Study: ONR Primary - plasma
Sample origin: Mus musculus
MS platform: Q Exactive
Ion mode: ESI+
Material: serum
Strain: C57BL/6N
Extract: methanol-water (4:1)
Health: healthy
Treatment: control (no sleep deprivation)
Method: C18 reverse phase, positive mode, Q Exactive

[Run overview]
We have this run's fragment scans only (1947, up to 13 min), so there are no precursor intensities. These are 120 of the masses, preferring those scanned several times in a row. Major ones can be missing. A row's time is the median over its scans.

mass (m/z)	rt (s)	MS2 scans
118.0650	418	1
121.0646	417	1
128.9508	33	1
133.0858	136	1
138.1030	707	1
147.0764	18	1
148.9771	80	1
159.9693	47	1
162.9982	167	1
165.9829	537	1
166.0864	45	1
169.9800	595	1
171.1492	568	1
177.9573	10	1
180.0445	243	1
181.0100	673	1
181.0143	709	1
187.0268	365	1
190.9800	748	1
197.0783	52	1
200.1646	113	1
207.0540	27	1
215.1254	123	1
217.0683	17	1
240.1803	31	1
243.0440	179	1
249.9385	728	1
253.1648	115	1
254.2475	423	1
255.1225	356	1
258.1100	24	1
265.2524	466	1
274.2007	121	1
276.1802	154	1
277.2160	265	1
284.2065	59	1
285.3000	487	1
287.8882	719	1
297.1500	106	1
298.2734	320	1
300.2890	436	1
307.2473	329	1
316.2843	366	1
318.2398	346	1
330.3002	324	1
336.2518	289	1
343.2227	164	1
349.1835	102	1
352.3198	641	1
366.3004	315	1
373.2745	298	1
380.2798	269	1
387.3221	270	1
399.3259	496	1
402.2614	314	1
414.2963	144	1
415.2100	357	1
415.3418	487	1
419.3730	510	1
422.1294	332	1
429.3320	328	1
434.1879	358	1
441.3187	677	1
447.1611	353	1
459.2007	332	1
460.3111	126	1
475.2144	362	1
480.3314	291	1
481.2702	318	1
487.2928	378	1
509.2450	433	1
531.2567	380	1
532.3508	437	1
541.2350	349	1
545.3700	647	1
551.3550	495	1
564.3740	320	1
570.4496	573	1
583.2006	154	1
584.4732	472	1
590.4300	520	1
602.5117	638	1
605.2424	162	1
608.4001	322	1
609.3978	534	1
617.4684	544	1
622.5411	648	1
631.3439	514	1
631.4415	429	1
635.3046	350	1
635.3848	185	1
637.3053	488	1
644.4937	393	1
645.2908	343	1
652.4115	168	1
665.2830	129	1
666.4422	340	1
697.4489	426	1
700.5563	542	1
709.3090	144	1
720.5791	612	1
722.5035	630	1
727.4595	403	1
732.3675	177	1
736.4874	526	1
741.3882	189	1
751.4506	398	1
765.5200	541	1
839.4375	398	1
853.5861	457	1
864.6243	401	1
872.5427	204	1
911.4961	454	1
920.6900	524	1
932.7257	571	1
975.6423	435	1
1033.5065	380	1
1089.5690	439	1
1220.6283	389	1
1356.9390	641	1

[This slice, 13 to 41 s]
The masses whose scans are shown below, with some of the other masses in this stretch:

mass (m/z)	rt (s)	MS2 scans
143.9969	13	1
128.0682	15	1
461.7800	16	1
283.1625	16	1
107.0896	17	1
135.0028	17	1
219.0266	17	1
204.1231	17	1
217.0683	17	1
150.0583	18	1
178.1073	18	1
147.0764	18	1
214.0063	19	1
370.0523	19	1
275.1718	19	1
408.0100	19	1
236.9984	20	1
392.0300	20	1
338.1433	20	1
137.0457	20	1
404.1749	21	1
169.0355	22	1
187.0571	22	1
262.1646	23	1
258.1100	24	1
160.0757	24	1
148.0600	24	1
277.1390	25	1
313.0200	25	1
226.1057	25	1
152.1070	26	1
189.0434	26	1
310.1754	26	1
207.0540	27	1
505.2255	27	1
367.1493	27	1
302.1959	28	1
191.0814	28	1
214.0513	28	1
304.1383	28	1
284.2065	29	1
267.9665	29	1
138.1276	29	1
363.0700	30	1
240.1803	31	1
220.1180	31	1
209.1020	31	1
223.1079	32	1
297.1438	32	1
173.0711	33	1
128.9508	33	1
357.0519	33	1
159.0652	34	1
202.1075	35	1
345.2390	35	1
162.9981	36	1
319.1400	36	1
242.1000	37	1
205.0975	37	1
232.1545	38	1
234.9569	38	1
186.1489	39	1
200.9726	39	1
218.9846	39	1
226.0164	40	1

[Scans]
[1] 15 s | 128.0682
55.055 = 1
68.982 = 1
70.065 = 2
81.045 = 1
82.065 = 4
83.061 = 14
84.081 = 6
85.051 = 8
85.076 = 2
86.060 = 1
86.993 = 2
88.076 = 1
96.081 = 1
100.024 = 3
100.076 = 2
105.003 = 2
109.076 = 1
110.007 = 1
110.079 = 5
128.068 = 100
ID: Low-mass fragments fit 86.060 C4H8NO+, 83.061 C4H7N2+, 81.045 C4H5N2+. No formula scored well. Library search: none.

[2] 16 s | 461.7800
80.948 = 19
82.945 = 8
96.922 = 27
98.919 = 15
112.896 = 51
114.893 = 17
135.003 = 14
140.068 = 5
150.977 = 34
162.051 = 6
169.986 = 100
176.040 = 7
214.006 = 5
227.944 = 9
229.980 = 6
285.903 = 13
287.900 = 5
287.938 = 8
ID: Likely inorganic or metal-containing ion.

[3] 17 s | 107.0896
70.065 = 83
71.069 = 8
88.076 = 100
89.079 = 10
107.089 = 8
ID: No formula scored well. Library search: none.

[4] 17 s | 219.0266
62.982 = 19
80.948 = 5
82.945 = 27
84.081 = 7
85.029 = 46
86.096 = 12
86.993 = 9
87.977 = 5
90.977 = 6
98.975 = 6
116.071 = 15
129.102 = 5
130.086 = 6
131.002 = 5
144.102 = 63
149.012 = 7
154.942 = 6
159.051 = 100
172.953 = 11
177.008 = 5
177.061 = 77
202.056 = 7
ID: Low-mass fragments fit 85.029 C4H5O2+. No formula scored well. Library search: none.

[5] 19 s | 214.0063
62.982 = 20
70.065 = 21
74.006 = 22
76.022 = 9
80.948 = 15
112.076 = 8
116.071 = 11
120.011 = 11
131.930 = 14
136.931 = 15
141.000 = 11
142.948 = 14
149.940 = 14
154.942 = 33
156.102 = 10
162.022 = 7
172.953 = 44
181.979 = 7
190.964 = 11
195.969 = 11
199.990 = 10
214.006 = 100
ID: Neutral losses: CH4O to 181.979. No formula scored well. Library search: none.

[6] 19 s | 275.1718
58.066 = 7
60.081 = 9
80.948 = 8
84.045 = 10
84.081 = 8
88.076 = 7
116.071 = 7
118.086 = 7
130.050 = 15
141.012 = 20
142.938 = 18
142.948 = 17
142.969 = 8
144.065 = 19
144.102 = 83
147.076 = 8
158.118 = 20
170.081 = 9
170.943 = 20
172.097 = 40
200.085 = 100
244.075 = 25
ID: Low-mass fragments fit 172.097 C8H14NO3+, 170.081 C8H12NO3+, 158.118 C8H16NO2+, 147.076 C5H11N2O3+, 144.102 C7H14NO2+, 144.065 C6H10NO3+, 130.050 C5H8NO3+, 118.086 C5H12NO2+, 116.071 C5H10NO2+, 88.076 C4H10NO+, 84.081 C5H10N+, 84.045 C4H6NO+, 60.081 C3H10N+, 58.066 C3H8N+. No formula scored well. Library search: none.

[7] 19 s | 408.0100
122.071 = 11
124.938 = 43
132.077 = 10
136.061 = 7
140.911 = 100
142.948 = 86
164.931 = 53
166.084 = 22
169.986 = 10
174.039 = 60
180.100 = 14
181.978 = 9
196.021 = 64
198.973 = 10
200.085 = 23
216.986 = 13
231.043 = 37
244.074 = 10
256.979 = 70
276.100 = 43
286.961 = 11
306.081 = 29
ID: Low-mass fragments fit 122.071 C6H8N3+. No formula scored well. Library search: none.

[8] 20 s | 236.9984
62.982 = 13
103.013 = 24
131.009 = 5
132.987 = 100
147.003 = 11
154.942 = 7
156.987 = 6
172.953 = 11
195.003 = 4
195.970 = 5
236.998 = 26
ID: Likely inorganic or metal-containing ion.

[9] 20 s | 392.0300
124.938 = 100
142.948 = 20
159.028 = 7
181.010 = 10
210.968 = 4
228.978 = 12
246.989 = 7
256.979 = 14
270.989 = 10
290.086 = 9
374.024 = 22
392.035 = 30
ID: Likely inorganic or metal-containing ion.

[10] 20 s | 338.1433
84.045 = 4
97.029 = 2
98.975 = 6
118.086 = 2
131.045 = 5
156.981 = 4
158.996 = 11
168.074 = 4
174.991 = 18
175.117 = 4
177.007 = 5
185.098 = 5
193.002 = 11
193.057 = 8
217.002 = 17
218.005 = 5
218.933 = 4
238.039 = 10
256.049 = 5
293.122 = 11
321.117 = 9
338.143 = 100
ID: Neutral losses: NH3 to 321.117, CH3NO to 293.122. Low-mass fragments fit 118.086 C5H12NO2+, 97.029 C5H5O2+, 84.045 C4H6NO+. Possible markers: 84.045 (glutamate or glutamine fragment). No formula scored well. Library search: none.

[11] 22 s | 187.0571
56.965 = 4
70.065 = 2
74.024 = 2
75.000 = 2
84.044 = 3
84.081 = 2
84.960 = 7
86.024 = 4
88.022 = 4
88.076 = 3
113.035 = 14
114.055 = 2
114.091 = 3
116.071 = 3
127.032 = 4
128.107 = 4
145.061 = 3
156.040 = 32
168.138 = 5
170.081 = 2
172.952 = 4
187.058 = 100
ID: Tentative composition C6H12NaO5+. This spectrum alone may not be enough to confirm it.

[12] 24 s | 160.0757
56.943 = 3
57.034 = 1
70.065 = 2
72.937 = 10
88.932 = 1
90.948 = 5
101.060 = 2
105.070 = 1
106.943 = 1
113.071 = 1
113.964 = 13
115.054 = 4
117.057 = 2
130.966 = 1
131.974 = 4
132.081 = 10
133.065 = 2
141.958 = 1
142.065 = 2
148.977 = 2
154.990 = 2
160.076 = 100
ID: Tentative composition C10H10NO+.

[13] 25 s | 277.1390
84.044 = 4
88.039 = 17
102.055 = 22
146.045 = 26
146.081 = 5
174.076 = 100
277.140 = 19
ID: Tentative composition C11H21N2O6+. This spectrum alone may not be enough to confirm it.
Peak assignments:
- 277.140 C11H21N2O6+ (precursor)
- 174.076 C7H12NO4+ loss of C4H9NO2
- 146.081 C6H12NO3+ loss of C5H9NO3
- 146.045 C5H8NO4+ loss of C6H13NO2
- 102.055 C4H8NO2+ loss of C7H13NO4
- 88.039 C3H6NO2+ loss of C8H15NO4
- 84.044 C4H6NO+ loss of C7H15NO5

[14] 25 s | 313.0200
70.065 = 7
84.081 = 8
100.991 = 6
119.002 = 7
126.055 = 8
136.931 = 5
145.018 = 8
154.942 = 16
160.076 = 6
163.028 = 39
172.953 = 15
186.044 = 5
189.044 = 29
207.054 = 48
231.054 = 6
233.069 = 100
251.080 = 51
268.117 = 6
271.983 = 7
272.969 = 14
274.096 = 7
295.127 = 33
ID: Low-mass fragments fit 84.081 C5H10N+, 70.065 C4H8N+. No formula scored well. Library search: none.

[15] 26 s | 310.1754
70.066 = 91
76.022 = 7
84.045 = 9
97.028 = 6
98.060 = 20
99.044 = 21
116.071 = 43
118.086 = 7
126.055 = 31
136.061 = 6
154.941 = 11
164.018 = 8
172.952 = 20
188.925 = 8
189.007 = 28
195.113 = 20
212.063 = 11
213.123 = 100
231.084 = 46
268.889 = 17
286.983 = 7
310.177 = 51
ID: Likely formula C15H23N3O4 ([M+H]+, ion C15H24N3O4+).
Ranked candidates for C15H23N3O4 [M+H]+:
- 0.38 Pro-Pro-Pro, O=C(O)C1CCCN1C(=O)C1CCCN1C(=O)C1CCCN1
- 0.07 CC=C(NC(=O)C1CCCN1C(=O)C1CCCN1)C(=O)OC (in silico)
- 0.55 not listed
Peak assignments:
- 310.177 C15H24N3O4+ (precursor)
- 213.123 C10H17N2O3+ loss of C5H7NO
- 195.113 C10H15N2O2+ loss of C5H9NO2
- 136.061 C4H10NO4+ loss of C11H14N2
- 126.055 C6H8NO2+ loss of C9H16N2O2
- 118.086 C5H12NO2+ loss of C10H12N2O2
- 116.071 C5H10NO2+ loss of C10H14N2O2
- 99.044 C5H7O2+
- 98.060 C5H8NO+
- 97.028 C5H5O2+
- 84.045 C4H6NO+
- 70.066 C4H8N+

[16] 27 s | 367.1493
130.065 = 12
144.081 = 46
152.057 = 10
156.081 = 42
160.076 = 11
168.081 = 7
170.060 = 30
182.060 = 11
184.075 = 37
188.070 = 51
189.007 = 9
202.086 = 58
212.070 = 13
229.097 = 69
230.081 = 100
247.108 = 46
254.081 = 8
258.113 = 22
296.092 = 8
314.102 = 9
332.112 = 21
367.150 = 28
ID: Neutral losses: H2O + NH3 to 332.112. Low-mass fragments fit 168.081 C12H10N+, 156.081 C11H10N+, 144.081 C10H10N+, 130.065 C9H8N+. Candidate ion formulas, none certain: C17H23N2O7+, score 0.48. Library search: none.

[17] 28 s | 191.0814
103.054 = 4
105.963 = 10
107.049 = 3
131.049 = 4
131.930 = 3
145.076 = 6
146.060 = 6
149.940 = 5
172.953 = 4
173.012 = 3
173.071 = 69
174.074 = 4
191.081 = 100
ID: Likely formula C10H10N2O2 ([M+H]+, ion C10H11N2O2+).
Ranked candidates for C10H10N2O2 [M+H]+:
- 0.23 Procodazole, O=C(O)CCc1nc2ccccc2[nH]1
- 0.03 2-[(1S)-1-hydroxyethyl]-1H-quinazolin-4-one, CC(O)c1nc(O)c2ccccc2n1
- 0.74 not listed
Peak assignments:
- 191.081 C10H11N2O2+ (precursor)
- 173.071 C10H9N2O+ loss of H2O
- 146.060 C9H8NO+ loss of CH3NO
- 145.076 C9H9N2+ loss of CH2O2
- 131.049 C9H7O+ loss of CH4N2O
- 107.049 C7H7O+ loss of C3H4N2O
- 103.054 C8H7+ loss of C2H4N2O2

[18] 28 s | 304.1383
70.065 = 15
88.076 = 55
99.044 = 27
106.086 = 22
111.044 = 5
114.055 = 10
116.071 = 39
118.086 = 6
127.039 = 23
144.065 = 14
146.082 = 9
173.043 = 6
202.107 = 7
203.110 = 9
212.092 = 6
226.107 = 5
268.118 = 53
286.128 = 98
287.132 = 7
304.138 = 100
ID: Tentative composition C13H22NO7+.
Ranked candidates:
- 0.20 CC1OC(O)C(O)C(O)C1NC1C=C(CO)C(O)C(O)C1O as [M+H-H2O]+
- 0.17 Mycosporine glutamicol, COC1=C(NC(CO)CCC(=O)O)CC(O)(CO)CC1=O as [M+H]+
- 0.03 OCC1=CC(NC2C(O)CC3OCC2O3)C(O)C(O)C1O as [M+H]+
- 0.60 not listed
Peak assignments:
- 304.138 C13H22NO7+ (precursor)
- 286.128 C13H20NO6+ loss of H2O
- 268.118 C13H18NO5+ loss of 2 H2O
- 226.107 C11H16NO4+ loss of C2H6O3
- 212.092 C10H14NO4+ loss of C3H8O3
- 202.107 C9H16NO4+ loss of C4H6O3
- 146.082 C6H12NO3+ loss of C7H10O4
- 144.065 C6H10NO3+ loss of C7H12O4
- 127.039 C6H7O3+ loss of C7H15NO4
- 118.086 C5H12NO2+ loss of C8H10O5
- 116.071 C5H10NO2+ loss of C8H12O5
- 114.055 C5H8NO2+ loss of C8H14O5
- 111.044 C6H7O2+ loss of C7H15NO5
- 106.086 C4H12NO2+ loss of C9H10O5
- 99.044 C5H7O2+
- 88.076 C4H10NO+
- 70.065 C4H8N+

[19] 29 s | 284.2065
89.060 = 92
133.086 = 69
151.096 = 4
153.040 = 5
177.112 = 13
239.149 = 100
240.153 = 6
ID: Tentatively 3,6,9,12,15-Pentaoxaheptadecan-1-ol, CCOCCOCCOCCOCCOCCO (C12H26O6, [M+NH4]+). Likely class: Organooxygen compounds.
Ranked candidates for C12H26O6 [M+NH4]+:
- 0.55 3,6,9,12,15-Pentaoxaheptadecan-1-ol, CCOCCOCCOCCOCCOCCO
- 0.45 not listed
Peak assignments:
- 239.149 C10H23O6+ loss of C2H7N
- 153.040 C4H9O6+
- 151.096 C6H15O4+ loss of C6H15NO2
- 89.060 C4H9O2+

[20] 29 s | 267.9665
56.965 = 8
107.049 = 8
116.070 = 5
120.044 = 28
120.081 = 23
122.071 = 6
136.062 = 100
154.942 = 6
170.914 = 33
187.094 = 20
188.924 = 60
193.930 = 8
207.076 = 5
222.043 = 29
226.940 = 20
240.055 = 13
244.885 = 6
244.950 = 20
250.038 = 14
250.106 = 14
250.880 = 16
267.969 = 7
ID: No formula scored well. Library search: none.

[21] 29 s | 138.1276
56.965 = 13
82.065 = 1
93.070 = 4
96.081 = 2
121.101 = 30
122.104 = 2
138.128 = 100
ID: Composition C9H16N+; not identified further.
Peak assignments:
- 138.128 C9H16N+ (precursor)
- 121.101 C9H13+ loss of NH3
- 96.081 C6H10N+ loss of C3H6
- 93.070 C7H9+ loss of C2H7N
- 82.065 C5H8N+ loss of C4H8

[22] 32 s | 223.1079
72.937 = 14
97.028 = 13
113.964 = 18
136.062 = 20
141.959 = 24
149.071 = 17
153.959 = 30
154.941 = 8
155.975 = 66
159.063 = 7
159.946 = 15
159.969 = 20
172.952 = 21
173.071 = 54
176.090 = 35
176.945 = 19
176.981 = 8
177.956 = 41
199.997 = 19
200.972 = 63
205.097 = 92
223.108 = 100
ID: Tentative composition C11H15N2O3+. Much of the strong signal is not assigned to this ion.

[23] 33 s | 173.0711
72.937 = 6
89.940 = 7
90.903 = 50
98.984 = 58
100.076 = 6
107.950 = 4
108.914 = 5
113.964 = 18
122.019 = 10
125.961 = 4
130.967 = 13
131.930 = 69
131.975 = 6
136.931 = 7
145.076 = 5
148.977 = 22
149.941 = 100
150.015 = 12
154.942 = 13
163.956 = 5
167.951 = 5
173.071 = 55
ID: Tentative composition C10H9N2O+. This spectrum alone may not be enough to confirm it. Much of the strong signal is not assigned to this ion.

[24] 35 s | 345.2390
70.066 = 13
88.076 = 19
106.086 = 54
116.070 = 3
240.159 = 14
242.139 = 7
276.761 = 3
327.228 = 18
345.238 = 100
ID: Neutral losses: H2O to 327.228. Candidate ion formulas, none certain: C17H33N2O5+, score 0.86. Top candidate: [M+H]+ of C17H32N2O5. Under C17H33N2O5+: assigned product ions: 327.228 C17H31N2O4+, 242.139 C12H20NO4+, 240.159 C13H22NO3+, 116.070 C5H10NO2+, 106.086 C4H12NO2+, 88.076 C4H10NO+, 70.066 C4H8N+. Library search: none.

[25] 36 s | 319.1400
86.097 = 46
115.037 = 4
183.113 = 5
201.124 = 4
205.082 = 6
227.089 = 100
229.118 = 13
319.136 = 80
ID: Candidate ion formulas, none certain: C15H19N4O4+, score 0.67. Top candidate: [M+H]+ of C15H18N4O4. Under C15H19N4O4+: peaks explained: 183.113 C9H15N2O2+, 86.097 C5H12N+. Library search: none.

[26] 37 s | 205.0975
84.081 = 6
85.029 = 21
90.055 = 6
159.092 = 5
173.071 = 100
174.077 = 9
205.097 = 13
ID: Likely formula C11H12N2O2 ([M+H]+, ion C11H13N2O2+).
Peak assignments:
- 205.097 C11H13N2O2+ (precursor)
- 173.071 C10H9N2O+ loss of CH4O
- 159.092 C10H11N2+ loss of CH2O2
- 90.055 C3H8NO2+ loss of C8H5N
- 85.029 C4H5O2+ loss of C7H8N2
- 84.081 C5H10N+ loss of C6H3NO2

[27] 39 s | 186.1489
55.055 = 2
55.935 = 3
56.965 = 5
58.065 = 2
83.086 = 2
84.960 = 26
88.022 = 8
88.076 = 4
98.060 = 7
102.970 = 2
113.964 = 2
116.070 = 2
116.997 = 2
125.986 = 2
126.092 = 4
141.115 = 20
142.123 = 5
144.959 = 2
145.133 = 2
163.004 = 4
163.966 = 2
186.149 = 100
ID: Likely formula C10H19NO2 ([M+H]+, ion C10H20NO2+).

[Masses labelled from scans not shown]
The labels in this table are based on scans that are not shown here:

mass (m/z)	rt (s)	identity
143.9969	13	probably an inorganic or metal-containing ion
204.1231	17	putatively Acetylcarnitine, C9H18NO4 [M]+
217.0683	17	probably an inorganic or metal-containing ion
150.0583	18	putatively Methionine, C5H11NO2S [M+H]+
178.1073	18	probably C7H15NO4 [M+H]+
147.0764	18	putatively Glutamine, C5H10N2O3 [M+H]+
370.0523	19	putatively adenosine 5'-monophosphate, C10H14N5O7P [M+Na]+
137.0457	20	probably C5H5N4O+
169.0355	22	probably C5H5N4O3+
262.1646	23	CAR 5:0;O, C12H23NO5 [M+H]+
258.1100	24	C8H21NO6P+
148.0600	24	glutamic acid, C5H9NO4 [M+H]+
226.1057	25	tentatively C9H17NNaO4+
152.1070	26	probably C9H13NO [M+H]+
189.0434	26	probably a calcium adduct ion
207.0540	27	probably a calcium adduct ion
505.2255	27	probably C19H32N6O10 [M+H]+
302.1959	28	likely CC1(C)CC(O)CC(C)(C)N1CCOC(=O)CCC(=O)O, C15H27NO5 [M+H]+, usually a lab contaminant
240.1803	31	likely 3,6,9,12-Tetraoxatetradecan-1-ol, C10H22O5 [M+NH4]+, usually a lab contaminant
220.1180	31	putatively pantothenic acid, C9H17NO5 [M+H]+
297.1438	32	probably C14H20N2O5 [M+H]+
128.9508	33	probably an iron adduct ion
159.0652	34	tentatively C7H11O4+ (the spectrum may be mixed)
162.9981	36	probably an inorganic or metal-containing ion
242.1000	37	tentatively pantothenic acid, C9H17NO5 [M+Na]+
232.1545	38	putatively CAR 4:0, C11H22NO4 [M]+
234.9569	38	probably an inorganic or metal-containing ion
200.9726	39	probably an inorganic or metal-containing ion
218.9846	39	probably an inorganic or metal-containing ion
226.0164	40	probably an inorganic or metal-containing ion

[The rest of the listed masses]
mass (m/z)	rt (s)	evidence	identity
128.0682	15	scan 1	no label
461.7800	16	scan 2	probably an inorganic or metal-containing ion
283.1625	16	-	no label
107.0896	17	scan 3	no label
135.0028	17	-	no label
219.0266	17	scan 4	no label
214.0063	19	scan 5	no label
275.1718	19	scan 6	no label
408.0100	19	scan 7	no label
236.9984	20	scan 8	probably an inorganic or metal-containing ion
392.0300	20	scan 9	probably an inorganic or metal-containing ion
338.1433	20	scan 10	no label
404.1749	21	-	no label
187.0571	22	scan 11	tentatively C6H12NaO5+
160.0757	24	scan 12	tentatively C10H10NO+
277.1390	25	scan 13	tentatively C11H21N2O6+
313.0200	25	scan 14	no label
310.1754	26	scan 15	probably C15H23N3O4 [M+H]+
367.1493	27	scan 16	no label
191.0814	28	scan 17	probably C10H10N2O2 [M+H]+
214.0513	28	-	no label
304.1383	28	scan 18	tentatively C13H22NO7+
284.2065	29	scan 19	tentatively 3,6,9,12,15-Pentaoxaheptadecan-1-ol, C12H26O6 [M+NH4]+, usually a lab contaminant
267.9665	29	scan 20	no label
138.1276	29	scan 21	C9H16N+
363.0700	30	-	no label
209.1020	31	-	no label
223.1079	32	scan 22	tentatively C11H15N2O3+ (the spectrum may be mixed)
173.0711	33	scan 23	tentatively C10H9N2O+ (the spectrum may be mixed)
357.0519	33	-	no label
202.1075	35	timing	probably [M+H-H2O]+ of the molecule that gives 220.1180 (putatively pantothenic acid)
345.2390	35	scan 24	no label
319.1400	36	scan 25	no label
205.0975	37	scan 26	probably C11H12N2O2 [M+H]+
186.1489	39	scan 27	probably C10H19NO2 [M+H]+

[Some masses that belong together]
- At 31 s, 2 masses probably come from one molecule, putatively pantothenic acid (C9H17NO5): 220.1180 [M+H]+ and 202.1075 [M+H-H2O]+.